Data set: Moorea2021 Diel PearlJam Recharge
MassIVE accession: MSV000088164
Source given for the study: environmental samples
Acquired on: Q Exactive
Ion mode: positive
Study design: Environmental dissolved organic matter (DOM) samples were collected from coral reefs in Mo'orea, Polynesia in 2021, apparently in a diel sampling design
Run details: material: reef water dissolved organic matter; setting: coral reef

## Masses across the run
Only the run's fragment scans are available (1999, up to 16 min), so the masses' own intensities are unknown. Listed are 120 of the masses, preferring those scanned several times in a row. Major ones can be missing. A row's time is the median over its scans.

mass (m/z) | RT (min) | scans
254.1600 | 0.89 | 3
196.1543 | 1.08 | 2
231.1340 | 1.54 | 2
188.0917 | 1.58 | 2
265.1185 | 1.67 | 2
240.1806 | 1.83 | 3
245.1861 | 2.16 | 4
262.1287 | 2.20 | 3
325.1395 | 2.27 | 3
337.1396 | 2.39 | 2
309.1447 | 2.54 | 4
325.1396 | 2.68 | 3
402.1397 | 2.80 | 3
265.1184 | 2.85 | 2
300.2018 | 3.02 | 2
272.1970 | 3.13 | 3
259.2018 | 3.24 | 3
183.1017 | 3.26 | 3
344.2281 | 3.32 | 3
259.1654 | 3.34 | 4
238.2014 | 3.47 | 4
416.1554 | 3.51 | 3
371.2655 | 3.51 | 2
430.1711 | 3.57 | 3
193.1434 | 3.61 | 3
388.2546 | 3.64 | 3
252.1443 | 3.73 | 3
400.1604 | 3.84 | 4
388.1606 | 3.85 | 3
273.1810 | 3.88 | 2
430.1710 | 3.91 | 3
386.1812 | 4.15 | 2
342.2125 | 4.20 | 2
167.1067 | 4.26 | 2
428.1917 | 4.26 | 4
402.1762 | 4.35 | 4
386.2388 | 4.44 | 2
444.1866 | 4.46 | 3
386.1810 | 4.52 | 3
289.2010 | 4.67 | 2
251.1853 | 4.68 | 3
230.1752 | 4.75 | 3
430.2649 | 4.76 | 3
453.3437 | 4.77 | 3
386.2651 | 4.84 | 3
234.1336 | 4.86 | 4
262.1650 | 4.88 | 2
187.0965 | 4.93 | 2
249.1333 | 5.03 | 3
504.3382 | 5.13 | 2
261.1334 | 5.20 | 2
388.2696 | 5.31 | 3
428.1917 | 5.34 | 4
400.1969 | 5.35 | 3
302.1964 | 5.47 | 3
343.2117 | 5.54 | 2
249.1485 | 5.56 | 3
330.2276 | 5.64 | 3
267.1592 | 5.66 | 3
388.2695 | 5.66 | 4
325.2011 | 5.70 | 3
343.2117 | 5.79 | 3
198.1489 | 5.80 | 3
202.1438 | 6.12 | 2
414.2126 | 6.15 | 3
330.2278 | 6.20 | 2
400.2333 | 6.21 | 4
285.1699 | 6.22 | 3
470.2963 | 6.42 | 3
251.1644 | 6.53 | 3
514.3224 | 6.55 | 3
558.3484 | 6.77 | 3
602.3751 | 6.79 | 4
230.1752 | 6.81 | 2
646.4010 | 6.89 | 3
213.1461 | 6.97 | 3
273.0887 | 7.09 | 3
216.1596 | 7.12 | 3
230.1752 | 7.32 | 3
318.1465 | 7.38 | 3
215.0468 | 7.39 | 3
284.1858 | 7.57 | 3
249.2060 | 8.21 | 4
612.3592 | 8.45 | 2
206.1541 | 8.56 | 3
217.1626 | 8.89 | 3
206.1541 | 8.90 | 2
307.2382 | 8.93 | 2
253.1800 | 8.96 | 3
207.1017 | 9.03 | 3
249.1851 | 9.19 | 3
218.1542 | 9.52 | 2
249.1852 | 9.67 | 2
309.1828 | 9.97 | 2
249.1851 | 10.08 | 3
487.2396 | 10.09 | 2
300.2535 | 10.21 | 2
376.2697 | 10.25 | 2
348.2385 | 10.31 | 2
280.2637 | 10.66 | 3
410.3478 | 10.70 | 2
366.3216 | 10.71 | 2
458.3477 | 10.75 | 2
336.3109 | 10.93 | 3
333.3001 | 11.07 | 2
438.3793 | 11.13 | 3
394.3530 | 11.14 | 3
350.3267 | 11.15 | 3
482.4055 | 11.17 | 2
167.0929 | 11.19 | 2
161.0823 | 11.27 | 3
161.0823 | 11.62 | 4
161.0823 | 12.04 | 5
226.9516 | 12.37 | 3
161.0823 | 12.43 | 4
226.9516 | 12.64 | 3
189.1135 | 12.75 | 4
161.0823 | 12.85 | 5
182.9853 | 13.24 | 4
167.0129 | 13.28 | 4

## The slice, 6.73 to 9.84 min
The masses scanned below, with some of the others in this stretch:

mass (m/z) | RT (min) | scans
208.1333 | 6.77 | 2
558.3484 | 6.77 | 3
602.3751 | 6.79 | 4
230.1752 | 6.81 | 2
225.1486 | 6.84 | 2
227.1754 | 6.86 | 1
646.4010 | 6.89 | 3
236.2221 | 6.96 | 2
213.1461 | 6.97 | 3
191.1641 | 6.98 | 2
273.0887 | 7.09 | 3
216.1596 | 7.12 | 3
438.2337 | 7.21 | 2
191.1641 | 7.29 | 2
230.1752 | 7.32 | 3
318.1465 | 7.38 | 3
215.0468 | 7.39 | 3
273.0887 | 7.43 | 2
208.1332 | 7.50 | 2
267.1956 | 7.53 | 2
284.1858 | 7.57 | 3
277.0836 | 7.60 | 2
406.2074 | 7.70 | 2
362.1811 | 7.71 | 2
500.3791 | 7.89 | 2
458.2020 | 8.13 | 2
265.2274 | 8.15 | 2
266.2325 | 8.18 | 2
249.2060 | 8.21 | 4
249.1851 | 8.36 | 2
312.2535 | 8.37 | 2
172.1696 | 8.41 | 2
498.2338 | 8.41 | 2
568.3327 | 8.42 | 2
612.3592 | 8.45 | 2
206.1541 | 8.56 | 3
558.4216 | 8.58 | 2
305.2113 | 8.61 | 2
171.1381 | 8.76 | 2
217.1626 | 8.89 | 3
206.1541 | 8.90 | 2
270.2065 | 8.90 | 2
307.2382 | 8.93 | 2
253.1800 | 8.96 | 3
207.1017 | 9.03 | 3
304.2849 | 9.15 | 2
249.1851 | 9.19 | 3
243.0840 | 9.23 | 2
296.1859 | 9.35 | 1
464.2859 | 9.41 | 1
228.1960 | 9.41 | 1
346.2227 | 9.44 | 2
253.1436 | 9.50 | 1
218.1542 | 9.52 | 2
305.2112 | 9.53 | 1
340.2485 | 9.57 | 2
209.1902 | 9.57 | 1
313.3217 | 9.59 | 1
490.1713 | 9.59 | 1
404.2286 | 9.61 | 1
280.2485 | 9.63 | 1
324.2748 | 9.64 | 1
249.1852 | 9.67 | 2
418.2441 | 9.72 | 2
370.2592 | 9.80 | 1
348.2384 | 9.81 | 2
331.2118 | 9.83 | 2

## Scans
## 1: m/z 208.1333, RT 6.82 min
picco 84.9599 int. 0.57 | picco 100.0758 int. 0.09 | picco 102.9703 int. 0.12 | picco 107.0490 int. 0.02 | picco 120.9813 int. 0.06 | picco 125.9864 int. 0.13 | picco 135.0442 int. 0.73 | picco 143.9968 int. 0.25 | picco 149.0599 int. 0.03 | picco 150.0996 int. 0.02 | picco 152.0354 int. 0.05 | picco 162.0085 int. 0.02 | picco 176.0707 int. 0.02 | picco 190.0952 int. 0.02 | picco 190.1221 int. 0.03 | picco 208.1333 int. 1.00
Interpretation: Ion formula C12H18NO2+; adduct and structure open.

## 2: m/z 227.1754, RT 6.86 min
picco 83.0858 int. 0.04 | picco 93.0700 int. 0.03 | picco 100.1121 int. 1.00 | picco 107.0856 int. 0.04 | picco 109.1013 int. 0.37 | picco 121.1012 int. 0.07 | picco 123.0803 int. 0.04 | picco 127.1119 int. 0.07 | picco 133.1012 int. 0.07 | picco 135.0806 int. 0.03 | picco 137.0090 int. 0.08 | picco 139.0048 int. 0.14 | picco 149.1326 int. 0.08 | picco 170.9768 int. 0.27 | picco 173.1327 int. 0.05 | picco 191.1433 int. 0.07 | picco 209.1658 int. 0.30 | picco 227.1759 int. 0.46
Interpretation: Ion C12H23N2O2+, likely [M+H]+ of C12H22N2O2; structure open.
Ranked candidates for C12H22N2O2 [M+H]+:
1,8-diazacyclotetradecane-2,7-dione, O=C1CCCCC(=O)NCCCCCCN1: 0.15
none of these: 0.85
Peak formulas, by exact mass:
m/z 227.1759 C12H23N2O2+ (precursor)
m/z 209.1658 C12H21N2O+ loss of H2O
m/z 149.1326 C11H17+ loss of CH6N2O2
m/z 133.1012 C10H13+
m/z 127.1119 C8H15O+ loss of C4H8N2O
m/z 121.1012 C9H13+ loss of C3H10N2O2
m/z 109.1013 C8H13+ loss of C4H10N2O2
m/z 107.0856 C8H11+ loss of C4H12N2O2
m/z 100.1121 C6H14N+ loss of C6H9NO2
m/z 83.0858 C6H11+ loss of C6H12N2O2

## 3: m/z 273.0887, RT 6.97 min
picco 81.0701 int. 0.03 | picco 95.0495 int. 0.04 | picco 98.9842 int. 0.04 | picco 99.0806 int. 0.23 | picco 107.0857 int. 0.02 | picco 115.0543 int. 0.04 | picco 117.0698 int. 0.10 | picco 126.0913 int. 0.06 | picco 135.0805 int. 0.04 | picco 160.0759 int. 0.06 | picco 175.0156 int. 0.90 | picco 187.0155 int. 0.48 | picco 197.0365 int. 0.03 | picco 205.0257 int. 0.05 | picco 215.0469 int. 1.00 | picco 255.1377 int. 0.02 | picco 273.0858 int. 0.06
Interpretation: Best ion formula, uncertain: C12H18O5P+.
Peak formulas, by exact mass:
m/z 273.0858 C12H18O5P+ (precursor)
m/z 215.0469 C9H12O4P+ loss of C3H6O
m/z 205.0257 C7H10O5P+ loss of C5H8
m/z 187.0155 C7H8O4P+ loss of C5H10O
m/z 175.0156 C6H8O4P+ loss of C6H10O
m/z 117.0698 C9H9+ loss of C3H9O5P
m/z 115.0543 C9H7+
m/z 99.0806 C6H11O+ loss of C6H7O4P
m/z 98.9842 H4O4P+ loss of C12H14O
m/z 95.0495 C6H7O+ loss of C6H11O4P

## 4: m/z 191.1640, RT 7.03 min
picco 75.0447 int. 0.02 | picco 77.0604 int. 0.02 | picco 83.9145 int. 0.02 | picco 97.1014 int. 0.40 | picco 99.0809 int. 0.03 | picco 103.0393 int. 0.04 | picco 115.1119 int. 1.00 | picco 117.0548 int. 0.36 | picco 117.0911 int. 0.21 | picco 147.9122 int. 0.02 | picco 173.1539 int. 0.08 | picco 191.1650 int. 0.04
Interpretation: Best ion formula, uncertain: C10H23O3+.
Peak formulas, by exact mass:
m/z 191.1650 C10H23O3+ (precursor)
m/z 173.1539 C10H21O2+ loss of H2O
m/z 117.0911 C6H13O2+ loss of C4H10O
m/z 115.1119 C7H15O+ loss of C3H8O2
m/z 97.1014 C7H13+

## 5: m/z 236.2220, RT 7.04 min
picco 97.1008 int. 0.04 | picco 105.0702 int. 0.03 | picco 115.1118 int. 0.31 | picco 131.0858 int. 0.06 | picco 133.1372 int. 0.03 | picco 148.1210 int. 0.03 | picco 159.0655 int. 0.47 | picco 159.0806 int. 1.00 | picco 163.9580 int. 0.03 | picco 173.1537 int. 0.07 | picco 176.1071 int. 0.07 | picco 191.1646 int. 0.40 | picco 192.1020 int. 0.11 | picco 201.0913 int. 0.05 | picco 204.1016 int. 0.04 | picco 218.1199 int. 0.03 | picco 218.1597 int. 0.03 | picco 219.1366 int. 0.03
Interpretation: Neutral losses: C2H7N to 191.1646. Formula: undetermined. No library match.

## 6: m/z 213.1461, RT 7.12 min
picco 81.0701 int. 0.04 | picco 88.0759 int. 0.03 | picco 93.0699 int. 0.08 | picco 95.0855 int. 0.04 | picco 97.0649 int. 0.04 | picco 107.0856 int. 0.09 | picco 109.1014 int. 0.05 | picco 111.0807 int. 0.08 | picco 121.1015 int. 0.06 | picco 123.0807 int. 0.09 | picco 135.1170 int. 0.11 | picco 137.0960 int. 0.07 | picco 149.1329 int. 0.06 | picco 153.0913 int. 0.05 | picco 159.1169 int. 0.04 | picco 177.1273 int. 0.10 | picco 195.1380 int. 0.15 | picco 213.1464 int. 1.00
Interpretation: Best ion formula, uncertain: C10H22NaO3+. Another ion of the same compound would help confirm this.

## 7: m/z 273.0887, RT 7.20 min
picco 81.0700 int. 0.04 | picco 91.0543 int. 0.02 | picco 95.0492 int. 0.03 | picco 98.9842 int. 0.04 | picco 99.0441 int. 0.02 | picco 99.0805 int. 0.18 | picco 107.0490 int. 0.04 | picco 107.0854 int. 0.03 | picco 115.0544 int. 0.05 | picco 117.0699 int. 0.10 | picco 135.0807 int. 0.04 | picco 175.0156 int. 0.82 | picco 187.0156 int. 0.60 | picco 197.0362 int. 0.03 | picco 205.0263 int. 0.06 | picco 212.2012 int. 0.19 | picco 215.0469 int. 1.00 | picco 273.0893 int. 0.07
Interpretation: Best ion formula, uncertain: C12H18O5P+.
Peak formulas, by exact mass:
m/z 273.0893 C12H18O5P+ (precursor)
m/z 215.0469 C9H12O4P+ loss of C3H6O
m/z 205.0263 C7H10O5P+ loss of C5H8
m/z 187.0156 C7H8O4P+ loss of C5H10O
m/z 175.0156 C6H8O4P+ loss of C6H10O
m/z 117.0699 C9H9+ loss of C3H9O5P
m/z 115.0544 C9H7+
m/z 99.0805 C6H11O+ loss of C6H7O4P
m/z 98.9842 H4O4P+ loss of C12H14O

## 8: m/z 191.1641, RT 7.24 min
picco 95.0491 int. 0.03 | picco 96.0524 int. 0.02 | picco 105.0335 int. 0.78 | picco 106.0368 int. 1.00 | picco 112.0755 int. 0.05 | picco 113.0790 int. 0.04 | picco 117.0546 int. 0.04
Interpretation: Best ion formula, uncertain: C10H23O3+. Another ion of the same compound would help confirm this.

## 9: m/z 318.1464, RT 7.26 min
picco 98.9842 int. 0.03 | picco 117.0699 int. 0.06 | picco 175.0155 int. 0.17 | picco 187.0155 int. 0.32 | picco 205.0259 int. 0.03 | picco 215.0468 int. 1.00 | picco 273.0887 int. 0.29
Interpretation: Neutral losses: C2H7N to 273.0887. Tentative formulas, best first: C14H25NO5P+, score 0.77; C19H21NNaO2+, score 0.10. Top candidate: [M+H]+ of C14H24NO5P. Assuming C14H25NO5P+: fragment formulas: 273.0887 C12H18O5P+, 215.0468 C9H12O4P+, 187.0155 C7H8O4P+, 175.0155 C6H8O4P+, 117.0699 C9H9+. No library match.

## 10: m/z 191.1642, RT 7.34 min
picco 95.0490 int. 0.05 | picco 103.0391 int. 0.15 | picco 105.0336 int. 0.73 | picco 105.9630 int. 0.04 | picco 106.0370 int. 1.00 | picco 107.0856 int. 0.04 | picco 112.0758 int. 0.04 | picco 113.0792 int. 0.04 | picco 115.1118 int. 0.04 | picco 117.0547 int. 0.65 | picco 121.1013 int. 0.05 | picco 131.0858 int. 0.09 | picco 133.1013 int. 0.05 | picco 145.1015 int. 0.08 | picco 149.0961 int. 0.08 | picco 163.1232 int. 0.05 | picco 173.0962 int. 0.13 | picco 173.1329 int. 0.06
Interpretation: Formula: undetermined. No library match.

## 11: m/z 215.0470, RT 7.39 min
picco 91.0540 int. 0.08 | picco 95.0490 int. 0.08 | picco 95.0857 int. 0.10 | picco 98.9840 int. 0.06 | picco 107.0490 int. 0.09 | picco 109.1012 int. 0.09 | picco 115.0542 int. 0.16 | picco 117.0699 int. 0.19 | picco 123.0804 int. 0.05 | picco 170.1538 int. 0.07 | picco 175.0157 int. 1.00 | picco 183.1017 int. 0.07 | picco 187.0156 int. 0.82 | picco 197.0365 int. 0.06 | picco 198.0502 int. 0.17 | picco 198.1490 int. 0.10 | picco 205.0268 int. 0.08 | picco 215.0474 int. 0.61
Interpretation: Ion C9H12O4P+, likely [M+H]+ of C9H11O4P; structure open.
Peak formulas, by exact mass:
m/z 215.0474 C9H12O4P+ (precursor)
m/z 197.0365 C9H10O3P+ loss of H2O
m/z 187.0156 C7H8O4P+ loss of C2H4
m/z 175.0157 C6H8O4P+ loss of C3H4
m/z 123.0804 C8H11O+ loss of CHO3P
m/z 117.0699 C9H9+ loss of H3PO4
m/z 115.0542 C9H7+
m/z 107.0490 C7H7O+ loss of C2H5O3P
m/z 98.9840 H4O4P+ loss of C9H8
m/z 95.0857 C7H11+ loss of C2HO4P
m/z 95.0490 C6H7O+ loss of C3H5O3P
m/z 91.0540 C7H7+ loss of C2H5O4P

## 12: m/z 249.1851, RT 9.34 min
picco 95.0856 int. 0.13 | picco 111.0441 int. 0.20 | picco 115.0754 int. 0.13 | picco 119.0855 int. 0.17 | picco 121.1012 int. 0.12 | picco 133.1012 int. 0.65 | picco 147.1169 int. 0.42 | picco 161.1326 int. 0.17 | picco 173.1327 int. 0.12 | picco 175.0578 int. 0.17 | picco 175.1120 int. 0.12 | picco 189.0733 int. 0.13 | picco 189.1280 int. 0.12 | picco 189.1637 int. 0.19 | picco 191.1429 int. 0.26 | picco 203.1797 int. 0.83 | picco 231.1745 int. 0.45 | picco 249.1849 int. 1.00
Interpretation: Ion C16H25O2+, likely [M+H]+ of C16H24O2; structure open.
Peak formulas, by exact mass:
m/z 249.1849 C16H25O2+ (precursor)
m/z 231.1745 C16H23O+ loss of H2O
m/z 203.1797 C15H23+ loss of CH2O2
m/z 191.1429 C13H19O+ loss of C3H6O
m/z 189.1637 C14H21+ loss of C2H4O2
m/z 189.1280 C13H17O+ loss of C3H8O
m/z 175.1120 C12H15O+ loss of C4H10O
m/z 173.1327 C13H17+ loss of C3H8O2
m/z 161.1326 C12H17+ loss of C4H8O2
m/z 147.1169 C11H15+ loss of C5H10O2
m/z 133.1012 C10H13+ loss of C6H12O2
m/z 121.1012 C9H13+ loss of C7H12O2
m/z 119.0855 C9H11+ loss of C7H14O2
m/z 115.0754 C6H11O2+ loss of C10H14
m/z 111.0441 C6H7O2+ loss of C10H18
m/z 95.0856 C7H11+ loss of C9H14O2

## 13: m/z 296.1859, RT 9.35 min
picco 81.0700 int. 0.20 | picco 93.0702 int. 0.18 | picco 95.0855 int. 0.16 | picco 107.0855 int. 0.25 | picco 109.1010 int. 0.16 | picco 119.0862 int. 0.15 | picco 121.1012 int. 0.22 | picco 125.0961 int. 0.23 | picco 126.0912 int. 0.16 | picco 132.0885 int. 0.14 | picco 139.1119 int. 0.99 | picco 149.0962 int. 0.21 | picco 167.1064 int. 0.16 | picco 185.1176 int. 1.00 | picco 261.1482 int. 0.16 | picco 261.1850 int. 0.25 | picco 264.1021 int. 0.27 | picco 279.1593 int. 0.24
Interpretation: Ion formula C16H26NO4+; adduct and structure open.
Peak formulas, by exact mass:
m/z 279.1593 C16H23O4+ loss of NH3
m/z 261.1482 C16H21O3+ loss of H2O + NH3
m/z 185.1176 C10H17O3+ loss of C6H9NO
m/z 167.1064 C10H15O2+ loss of C6H11NO2
m/z 149.0962 C10H13O+ loss of C6H13NO3
m/z 139.1119 C9H15O+ loss of C7H11NO3
m/z 125.0961 C8H13O+ loss of C8H13NO3
m/z 121.1012 C9H13+ loss of C7H13NO4
m/z 119.0862 C9H11+ loss of C7H15NO4
m/z 109.1010 C8H13+ loss of C8H13NO4
m/z 107.0855 C8H11+ loss of C8H15NO4
m/z 95.0855 C7H11+
m/z 93.0702 C7H9+
m/z 81.0700 C6H9+

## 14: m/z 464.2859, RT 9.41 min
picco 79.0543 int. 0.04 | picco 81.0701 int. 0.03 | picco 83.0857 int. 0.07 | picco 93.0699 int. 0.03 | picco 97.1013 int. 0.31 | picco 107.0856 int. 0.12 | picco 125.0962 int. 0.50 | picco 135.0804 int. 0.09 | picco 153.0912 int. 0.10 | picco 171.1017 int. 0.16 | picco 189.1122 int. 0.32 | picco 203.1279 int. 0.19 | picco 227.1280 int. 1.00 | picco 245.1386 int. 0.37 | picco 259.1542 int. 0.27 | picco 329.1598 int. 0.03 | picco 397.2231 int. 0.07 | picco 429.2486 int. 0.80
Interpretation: Ion C22H42NO9+, likely [M+NH4]+ of C22H38O9; structure open.
Ranked candidates for C22H38O9 [M+NH4]+:
COC(=O)CCCCCCCC(=O)OCC(O)COC(=O)CCCCCCCC(=O)O (in silico): 0.05
COC(=O)CCCCCCCC(=O)OC(CO)COC(=O)CCCCCCCC(=O)O (in silico): 0.04
COC(=O)CCCCCCCC(=O)OCC(CO)OC(=O)CCCCCCCC(=O)O (in silico): 0.04
none of these: 0.87
Peak formulas, by exact mass:
m/z 429.2486 C22H37O8+ loss of H2O + NH3
m/z 397.2231 C21H33O7+
m/z 259.1542 C13H23O5+
m/z 245.1386 C12H21O5+
m/z 227.1280 C12H19O4+
m/z 203.1279 C10H19O4+
m/z 189.1122 C9H17O4+
m/z 171.1017 C9H15O3+
m/z 153.0912 C9H13O2+
m/z 135.0804 C9H11O+
m/z 125.0962 C8H13O+
m/z 107.0856 C8H11+
m/z 97.1013 C7H13+
m/z 83.0857 C6H11+

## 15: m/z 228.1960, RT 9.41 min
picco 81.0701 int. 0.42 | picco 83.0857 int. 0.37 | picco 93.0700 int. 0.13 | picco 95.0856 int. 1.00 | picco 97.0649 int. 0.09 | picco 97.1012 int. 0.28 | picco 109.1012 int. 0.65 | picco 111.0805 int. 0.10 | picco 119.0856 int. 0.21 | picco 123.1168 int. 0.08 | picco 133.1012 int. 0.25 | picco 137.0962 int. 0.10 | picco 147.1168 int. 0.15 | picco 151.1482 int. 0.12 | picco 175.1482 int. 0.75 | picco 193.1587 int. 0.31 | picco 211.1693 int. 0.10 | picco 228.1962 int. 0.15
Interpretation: Ion formula C13H26NO2+; adduct and structure open. Class: Fatty Acyls.
Peak formulas, by exact mass:
m/z 228.1962 C13H26NO2+ (precursor)
m/z 211.1693 C13H23O2+ loss of NH3
m/z 193.1587 C13H21O+ loss of H2O + NH3
m/z 175.1482 C13H19+ loss of 2 H2O + NH3
m/z 151.1482 C11H19+ loss of C2H7NO2
m/z 147.1168 C11H15+
m/z 133.1012 C10H13+
m/z 123.1168 C9H15+ loss of C4H11NO2
m/z 119.0856 C9H11+
m/z 111.0805 C7H11O+ loss of C6H15NO
m/z 109.1012 C8H13+ loss of C5H13NO2
m/z 97.1012 C7H13+ loss of C6H13NO2
m/z 97.0649 C6H9O+ loss of C7H17NO
m/z 95.0856 C7H11+ loss of C6H15NO2
m/z 93.0700 C7H9+
m/z 83.0857 C6H11+ loss of C7H15NO2
m/z 81.0701 C6H9+ loss of C7H17NO2

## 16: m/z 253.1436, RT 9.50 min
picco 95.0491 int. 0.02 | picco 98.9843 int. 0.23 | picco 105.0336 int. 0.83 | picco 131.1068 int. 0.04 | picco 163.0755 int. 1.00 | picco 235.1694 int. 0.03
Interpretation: Ion C14H21O4+, likely [M+H]+ of C14H20O4; structure open. Class: Benzene and substituted derivatives.
Peak formulas, by exact mass:
m/z 163.0755 C10H11O2+ loss of C4H10O2
m/z 105.0336 C7H5O+ loss of C7H16O3

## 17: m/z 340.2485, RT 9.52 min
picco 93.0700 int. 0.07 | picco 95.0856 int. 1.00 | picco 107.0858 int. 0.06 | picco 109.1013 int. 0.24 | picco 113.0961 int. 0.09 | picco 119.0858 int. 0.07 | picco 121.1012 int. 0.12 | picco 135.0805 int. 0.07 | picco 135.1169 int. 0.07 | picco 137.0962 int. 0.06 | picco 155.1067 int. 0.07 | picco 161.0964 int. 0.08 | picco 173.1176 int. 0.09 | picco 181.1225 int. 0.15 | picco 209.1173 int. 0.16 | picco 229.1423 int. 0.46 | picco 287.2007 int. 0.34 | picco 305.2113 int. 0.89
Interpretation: Ion C19H34NO4+, likely [M+NH4]+ of C19H30O4; structure open.
Peak formulas, by exact mass:
m/z 305.2113 C19H29O3+ loss of H2O + NH3
m/z 287.2007 C19H27O2+ loss of 2 H2O + NH3
m/z 209.1173 C12H17O3+ loss of C7H17NO
m/z 181.1225 C11H17O2+ loss of C8H17NO2
m/z 173.1176 C9H17O3+ loss of C10H17NO
m/z 161.0964 C11H13O+
m/z 155.1067 C9H15O2+ loss of C10H19NO2
m/z 137.0962 C9H13O+
m/z 135.1169 C10H15+
m/z 135.0805 C9H11O+
m/z 121.1012 C9H13+
m/z 119.0858 C9H11+
m/z 113.0961 C7H13O+
m/z 109.1013 C8H13+
m/z 107.0858 C8H11+
m/z 95.0856 C7H11+
m/z 93.0700 C7H9+

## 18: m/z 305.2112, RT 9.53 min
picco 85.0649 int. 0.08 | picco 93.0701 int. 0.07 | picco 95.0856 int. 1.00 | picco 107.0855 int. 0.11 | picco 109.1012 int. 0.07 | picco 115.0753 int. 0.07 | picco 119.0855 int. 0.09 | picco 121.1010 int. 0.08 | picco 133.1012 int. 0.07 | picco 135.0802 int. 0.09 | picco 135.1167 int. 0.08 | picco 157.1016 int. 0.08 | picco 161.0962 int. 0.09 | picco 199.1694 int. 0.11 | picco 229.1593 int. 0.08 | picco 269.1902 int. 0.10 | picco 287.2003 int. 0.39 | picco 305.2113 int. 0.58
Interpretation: Appears at about the same time as scan 17, and the two masses fit one molecule, C19H30O4, as [M+NH4]+ there and [M+H-H2O]+ here. So this ion is probably C19H29O3+.
Peak formulas, by exact mass:
m/z 305.2113 C19H29O3+ (precursor)
m/z 287.2003 C19H27O2+ loss of H2O
m/z 269.1902 C19H25O+ loss of 2 H2O
m/z 229.1593 C16H21O+ loss of C3H8O2
m/z 199.1694 C12H23O2+ loss of C7H6O
m/z 161.0962 C11H13O+ loss of C8H16O2
m/z 157.1016 C12H13+ loss of C7H16O3
m/z 135.1167 C10H15+ loss of C9H14O3
m/z 135.0802 C9H11O+ loss of C10H18O2
m/z 133.1012 C10H13+ loss of C9H16O3
m/z 121.1010 C9H13+ loss of C10H16O3
m/z 119.0855 C9H11+ loss of C10H18O3
m/z 115.0753 C6H11O2+ loss of C13H18O
m/z 109.1012 C8H13+ loss of C11H16O3
m/z 107.0855 C8H11+ loss of C11H18O3
m/z 95.0856 C7H11+
m/z 93.0701 C7H9+
m/z 85.0649 C5H9O+

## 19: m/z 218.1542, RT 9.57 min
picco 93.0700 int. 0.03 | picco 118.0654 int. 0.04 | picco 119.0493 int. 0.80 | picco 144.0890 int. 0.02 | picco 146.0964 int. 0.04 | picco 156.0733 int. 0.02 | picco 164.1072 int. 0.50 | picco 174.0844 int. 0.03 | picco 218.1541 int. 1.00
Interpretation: Ion C14H20NO+, likely [M+H]+ of C14H19NO; structure open. Class: Benzene and substituted derivatives.
Peak formulas, by exact mass:
m/z 218.1541 C14H20NO+ (precursor)
m/z 164.1072 C10H14NO+ loss of C4H6
m/z 146.0964 C10H12N+ loss of C4H8O
m/z 119.0493 C8H7O+ loss of C6H13N
m/z 118.0654 C8H8N+ loss of C6H12O

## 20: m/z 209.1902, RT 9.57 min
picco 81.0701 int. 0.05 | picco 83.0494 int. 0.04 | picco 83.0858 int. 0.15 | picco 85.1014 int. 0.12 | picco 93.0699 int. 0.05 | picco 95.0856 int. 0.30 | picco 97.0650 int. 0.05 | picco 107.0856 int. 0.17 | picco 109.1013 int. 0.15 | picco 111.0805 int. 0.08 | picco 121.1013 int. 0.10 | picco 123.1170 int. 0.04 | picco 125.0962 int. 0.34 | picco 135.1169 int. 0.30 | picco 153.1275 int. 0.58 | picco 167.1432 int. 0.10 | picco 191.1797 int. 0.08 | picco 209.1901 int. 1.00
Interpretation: Ion formula C14H25O+; adduct and structure open.
Peak formulas, by exact mass:
m/z 209.1901 C14H25O+ (precursor)
m/z 191.1797 C14H23+ loss of H2O
m/z 167.1432 C11H19O+ loss of C3H6
m/z 153.1275 C10H17O+ loss of C4H8
m/z 135.1169 C10H15+ loss of C4H10O
m/z 125.0962 C8H13O+ loss of C6H12
m/z 123.1170 C9H15+ loss of C5H10O
m/z 121.1013 C9H13+ loss of C5H12O
m/z 111.0805 C7H11O+ loss of C7H14
m/z 109.1013 C8H13+ loss of C6H12O
m/z 107.0856 C8H11+ loss of C6H14O
m/z 97.0650 C6H9O+ loss of C8H16
m/z 95.0856 C7H11+ loss of C7H14O
m/z 93.0699 C7H9+ loss of C7H16O
m/z 85.1014 C6H13+ loss of C8H12O
m/z 83.0858 C6H11+ loss of C8H14O
m/z 83.0494 C5H7O+ loss of C9H18
m/z 81.0701 C6H9+ loss of C8H16O

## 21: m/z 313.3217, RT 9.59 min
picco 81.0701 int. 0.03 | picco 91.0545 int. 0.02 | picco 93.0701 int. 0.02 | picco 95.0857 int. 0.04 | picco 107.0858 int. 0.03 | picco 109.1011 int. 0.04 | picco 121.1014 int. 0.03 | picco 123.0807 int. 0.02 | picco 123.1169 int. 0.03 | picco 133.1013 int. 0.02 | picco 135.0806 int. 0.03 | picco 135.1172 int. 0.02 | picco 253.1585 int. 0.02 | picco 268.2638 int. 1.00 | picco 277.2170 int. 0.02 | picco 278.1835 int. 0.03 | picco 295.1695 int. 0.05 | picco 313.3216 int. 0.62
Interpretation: [M+H]+ of C19H40N2O; a weak lead is N-[3-(dimethylamino)propyl]tetradecanamide, CCCCCCCCCCCCCC(=O)NCCCN(C)C or something close to it. Class: Fatty Acyls.
Peak formulas, by exact mass:
m/z 313.3216 C19H41N2O+ (precursor)
m/z 268.2638 C17H34NO+ loss of C2H7N
m/z 95.0857 C7H11+

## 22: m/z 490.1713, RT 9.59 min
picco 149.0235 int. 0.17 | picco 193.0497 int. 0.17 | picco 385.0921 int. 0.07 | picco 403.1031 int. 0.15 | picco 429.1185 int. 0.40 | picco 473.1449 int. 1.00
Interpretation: Ion C24H28NO10+, likely [M+NH4]+ of C24H24O10; structure open. Class: Carboxylic acids and derivatives.
Ranked candidates for C24H24O10 [M+NH4]+:
O=C1OCCOCCOC(=O)c2ccc(cc2)C(=O)OCCOCCOC(=O)c2ccc1cc2: 0.22
O=C1OCCOCCOC(=O)c2cccc(c2)C(=O)OCCOCCOC(=O)c2cccc1c2: 0.13
O=C1OCCOCCOC(=O)c2ccccc2C(=O)OCCOCCOC(=O)c2ccccc21: 0.05
none of these: 0.60
Peak formulas, by exact mass:
m/z 473.1449 C24H25O10+ loss of NH3
m/z 429.1185 C22H21O9+ loss of C2H7NO
m/z 403.1031 C20H19O9+ loss of C4H9NO
m/z 385.0921 C20H17O8+ loss of C4H11NO2
m/z 193.0497 C10H9O4+
m/z 149.0235 C8H5O3+

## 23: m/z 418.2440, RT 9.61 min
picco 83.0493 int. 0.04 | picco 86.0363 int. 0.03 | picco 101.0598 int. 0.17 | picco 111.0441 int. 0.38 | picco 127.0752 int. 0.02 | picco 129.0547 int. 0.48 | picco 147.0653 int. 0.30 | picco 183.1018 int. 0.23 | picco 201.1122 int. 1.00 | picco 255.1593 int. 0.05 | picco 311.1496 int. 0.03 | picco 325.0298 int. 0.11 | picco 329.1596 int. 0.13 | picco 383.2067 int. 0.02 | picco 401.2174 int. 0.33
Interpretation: Ion formula C20H36NO8+; adduct and structure open.
Peak formulas, by exact mass:
m/z 401.2174 C20H33O8+ loss of NH3
m/z 329.1596 C16H25O7+ loss of C4H11NO
m/z 255.1593 C14H23O4+ loss of C6H13NO4
m/z 201.1122 C10H17O4+
m/z 183.1018 C10H15O3+
m/z 147.0653 C6H11O4+
m/z 129.0547 C6H9O3+
m/z 111.0441 C6H7O2+
m/z 101.0598 C5H9O2+
m/z 83.0493 C5H7O+

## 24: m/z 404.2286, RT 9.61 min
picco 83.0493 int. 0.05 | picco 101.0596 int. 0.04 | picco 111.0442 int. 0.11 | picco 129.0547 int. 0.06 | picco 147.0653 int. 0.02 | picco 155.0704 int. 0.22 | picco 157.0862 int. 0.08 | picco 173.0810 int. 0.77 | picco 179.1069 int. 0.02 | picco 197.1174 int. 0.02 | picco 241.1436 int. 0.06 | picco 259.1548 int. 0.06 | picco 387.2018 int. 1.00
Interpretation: Ion C19H34NO8+, likely [M+NH4]+ of C19H30O8; structure open. Class: Carboxylic acids and derivatives.
Ranked candidates for C19H30O8 [M+NH4]+:
CC1(C)COC(=O)CCCCC(=O)OCCOC(=O)CCCCC(=O)OC1: 0.43
none of these: 0.57
Peak formulas, by exact mass:
m/z 387.2018 C19H31O8+ loss of NH3
m/z 259.1548 C13H23O5+ loss of C6H11NO3
m/z 241.1436 C13H21O4+ loss of C6H13NO4
m/z 173.0810 C8H13O4+
m/z 157.0862 C8H13O3+
m/z 155.0704 C8H11O3+
m/z 129.0547 C6H9O3+
m/z 111.0442 C6H7O2+
m/z 101.0596 C5H9O2+
m/z 83.0493 C5H7O+

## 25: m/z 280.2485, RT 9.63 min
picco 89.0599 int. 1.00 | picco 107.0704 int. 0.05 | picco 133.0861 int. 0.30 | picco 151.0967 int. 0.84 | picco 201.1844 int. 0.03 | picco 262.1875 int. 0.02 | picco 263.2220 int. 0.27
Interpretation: Ion C14H34NO4+, likely [M+NH4]+ of C14H30O4; structure open. Class: Organooxygen compounds.
Ranked candidates for C14H30O4 [M+NH4]+:
2-[2-(2-octoxyethoxy)ethoxy]ethanol, CCCCCCCCOCCOCCOCCO: 0.43
none of these: 0.57
Peak formulas, by exact mass:
m/z 263.2220 C14H31O4+ loss of NH3
m/z 151.0967 C6H15O4+ loss of C8H19N
m/z 107.0704 C4H11O3+ loss of C10H23NO

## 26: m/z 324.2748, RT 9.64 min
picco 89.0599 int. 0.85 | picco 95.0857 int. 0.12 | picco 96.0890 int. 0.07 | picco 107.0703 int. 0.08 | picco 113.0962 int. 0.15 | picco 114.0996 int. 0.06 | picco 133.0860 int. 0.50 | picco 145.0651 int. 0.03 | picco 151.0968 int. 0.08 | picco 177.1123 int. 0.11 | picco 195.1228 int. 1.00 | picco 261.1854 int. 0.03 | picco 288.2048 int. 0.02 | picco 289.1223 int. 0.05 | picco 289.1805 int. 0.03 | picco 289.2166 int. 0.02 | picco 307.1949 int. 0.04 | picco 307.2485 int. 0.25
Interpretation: Ion C16H38NO5+, likely [M+NH4]+ of C16H34O5; structure open. Class: Organooxygen compounds.
Ranked candidates for C16H34O5 [M+NH4]+:
CCCCCCCCOCCOCCOCCOCCO: 0.18
none of these: 0.82
Peak formulas, by exact mass:
m/z 307.2485 C16H35O5+ loss of NH3
m/z 195.1228 C8H19O5+ loss of C8H19N
m/z 177.1123 C8H17O4+
m/z 151.0968 C6H15O4+ loss of C10H23NO
m/z 133.0860 C6H13O3+
m/z 113.0962 C7H13O+
m/z 107.0703 C4H11O3+
m/z 95.0857 C7H11+
m/z 89.0599 C4H9O2+

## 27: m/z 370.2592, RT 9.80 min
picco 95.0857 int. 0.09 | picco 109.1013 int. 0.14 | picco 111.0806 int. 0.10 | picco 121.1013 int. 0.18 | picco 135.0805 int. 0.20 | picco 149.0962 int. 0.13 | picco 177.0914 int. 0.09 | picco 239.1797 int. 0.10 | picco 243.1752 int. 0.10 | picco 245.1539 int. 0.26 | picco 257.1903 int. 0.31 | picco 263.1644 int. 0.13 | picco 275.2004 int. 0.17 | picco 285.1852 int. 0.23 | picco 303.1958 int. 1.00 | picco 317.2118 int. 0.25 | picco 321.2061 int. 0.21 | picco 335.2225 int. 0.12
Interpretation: Ion C20H36NO5+, likely [M+NH4]+ of C20H32O5; structure open.
Peak formulas, by exact mass:
m/z 335.2225 C20H31O4+ loss of H2O + NH3
m/z 321.2061 C19H29O4+
m/z 317.2118 C20H29O3+ loss of 2 H2O + NH3
m/z 303.1958 C19H27O3+
m/z 285.1852 C19H25O2+
m/z 275.2004 C18H27O2+
m/z 257.1903 C18H25O+
m/z 243.1752 C17H23O+
m/z 239.1797 C18H23+
m/z 177.0914 C11H13O2+
m/z 149.0962 C10H13O+
m/z 135.0805 C9H11O+
m/z 121.1013 C9H13+
m/z 111.0806 C7H11O+
m/z 109.1013 C8H13+
m/z 95.0857 C7H11+

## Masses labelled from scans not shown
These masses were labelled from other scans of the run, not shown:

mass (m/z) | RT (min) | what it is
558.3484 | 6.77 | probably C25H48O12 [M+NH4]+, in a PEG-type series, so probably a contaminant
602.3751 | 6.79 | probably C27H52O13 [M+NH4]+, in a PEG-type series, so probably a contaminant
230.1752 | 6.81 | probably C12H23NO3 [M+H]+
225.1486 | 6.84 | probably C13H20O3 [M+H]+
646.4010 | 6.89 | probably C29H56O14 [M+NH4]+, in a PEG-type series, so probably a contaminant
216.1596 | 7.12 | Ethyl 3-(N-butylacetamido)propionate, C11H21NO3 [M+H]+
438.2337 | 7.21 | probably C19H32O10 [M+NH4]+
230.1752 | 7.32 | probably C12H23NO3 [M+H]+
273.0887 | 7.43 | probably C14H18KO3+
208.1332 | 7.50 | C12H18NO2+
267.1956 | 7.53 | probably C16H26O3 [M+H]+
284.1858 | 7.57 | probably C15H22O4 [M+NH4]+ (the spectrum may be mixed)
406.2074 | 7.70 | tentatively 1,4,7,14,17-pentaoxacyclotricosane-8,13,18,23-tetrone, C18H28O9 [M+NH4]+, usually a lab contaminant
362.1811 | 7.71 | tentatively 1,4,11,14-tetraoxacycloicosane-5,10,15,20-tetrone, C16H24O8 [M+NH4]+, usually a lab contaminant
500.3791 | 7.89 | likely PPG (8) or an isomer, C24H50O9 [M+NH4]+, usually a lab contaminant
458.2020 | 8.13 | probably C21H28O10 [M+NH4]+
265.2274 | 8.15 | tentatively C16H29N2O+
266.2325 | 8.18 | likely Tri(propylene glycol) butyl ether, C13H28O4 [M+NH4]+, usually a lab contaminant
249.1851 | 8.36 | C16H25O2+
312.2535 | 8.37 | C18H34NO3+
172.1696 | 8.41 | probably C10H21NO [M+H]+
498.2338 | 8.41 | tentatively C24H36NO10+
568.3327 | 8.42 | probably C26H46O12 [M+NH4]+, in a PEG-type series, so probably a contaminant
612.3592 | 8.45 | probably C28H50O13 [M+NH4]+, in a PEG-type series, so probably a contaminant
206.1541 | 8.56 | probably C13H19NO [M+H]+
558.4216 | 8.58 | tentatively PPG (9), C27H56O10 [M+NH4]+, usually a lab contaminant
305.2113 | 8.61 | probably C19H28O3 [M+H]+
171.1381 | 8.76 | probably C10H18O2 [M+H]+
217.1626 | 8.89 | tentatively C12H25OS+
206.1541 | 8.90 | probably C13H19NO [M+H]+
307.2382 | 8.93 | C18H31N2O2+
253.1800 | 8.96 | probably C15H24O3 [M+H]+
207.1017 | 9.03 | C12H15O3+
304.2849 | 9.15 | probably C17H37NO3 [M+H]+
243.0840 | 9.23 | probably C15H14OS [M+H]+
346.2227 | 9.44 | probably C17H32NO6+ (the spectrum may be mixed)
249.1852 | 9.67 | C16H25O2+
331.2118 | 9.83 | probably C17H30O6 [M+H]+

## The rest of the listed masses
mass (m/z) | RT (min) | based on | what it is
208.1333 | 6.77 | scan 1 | probably C12H18NO2+
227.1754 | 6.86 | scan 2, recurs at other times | probably C12H22N2O2 [M+H]+ (perhaps background, or a peak's tail)
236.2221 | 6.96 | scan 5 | no label
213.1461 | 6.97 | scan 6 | tentatively C10H22NaO3+
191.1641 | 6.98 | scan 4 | tentatively C10H23O3+
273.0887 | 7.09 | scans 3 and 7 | tentatively C12H18O5P+
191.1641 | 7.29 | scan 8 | tentatively C10H23O3+
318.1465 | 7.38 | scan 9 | no label
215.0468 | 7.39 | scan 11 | probably C9H11O4P [M+H]+
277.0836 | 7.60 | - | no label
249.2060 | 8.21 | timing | probably [M+H]+ of the molecule that gives 266.2325 (likely Tri(propylene glycol) butyl ether), usually a lab contaminant
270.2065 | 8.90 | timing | probably [M+NH4]+ of the molecule that gives 253.1800 (C15H24O3)
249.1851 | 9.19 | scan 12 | probably C16H24O2 [M+H]+
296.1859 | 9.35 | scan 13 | C16H26NO4+
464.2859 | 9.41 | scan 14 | probably C22H38O9 [M+NH4]+
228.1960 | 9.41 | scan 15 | C13H26NO2+
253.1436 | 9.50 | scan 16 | probably C14H20O4 [M+H]+
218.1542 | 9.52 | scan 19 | probably C14H19NO [M+H]+
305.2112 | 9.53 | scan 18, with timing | probably [M+H-H2O]+ of the molecule that gives 340.2485 (C19H30O4)
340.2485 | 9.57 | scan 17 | probably C19H30O4 [M+NH4]+
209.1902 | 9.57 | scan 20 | C14H25O+
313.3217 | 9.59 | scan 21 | tentatively N-[3-(dimethylamino)propyl]tetradecanamide or an isomer, C19H40N2O [M+H]+, usually a lab contaminant
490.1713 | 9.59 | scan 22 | probably C24H24O10 [M+NH4]+
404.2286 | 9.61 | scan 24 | probably C19H30O8 [M+NH4]+
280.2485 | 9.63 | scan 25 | probably C14H30O4 [M+NH4]+
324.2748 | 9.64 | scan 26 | probably C16H34O5 [M+NH4]+
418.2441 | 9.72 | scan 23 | C20H36NO8+
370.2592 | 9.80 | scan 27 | probably C20H32O5 [M+NH4]+
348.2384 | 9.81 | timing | probably [M+NH4]+ of the molecule that gives 331.2118 (C17H30O6)

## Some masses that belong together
- At 8.18 min, 2 masses probably come from one molecule, likely Tri(propylene glycol) butyl ether (C13H28O4), usually a lab contaminant: 266.2325 [M+NH4]+ and 249.2060 [M+H]+.
- At 8.96 min, 2 masses probably come from one molecule, C15H24O3: 253.1800 [M+H]+ and 270.2065 [M+NH4]+.
- At 9.57 min, 2 masses probably come from one molecule, C19H30O4: 340.2485 [M+NH4]+ and 305.2112 [M+H-H2O]+.
- At 9.83 min, 2 masses probably come from one molecule, C17H30O6: 331.2118 [M+H]+ and 348.2384 [M+NH4]+.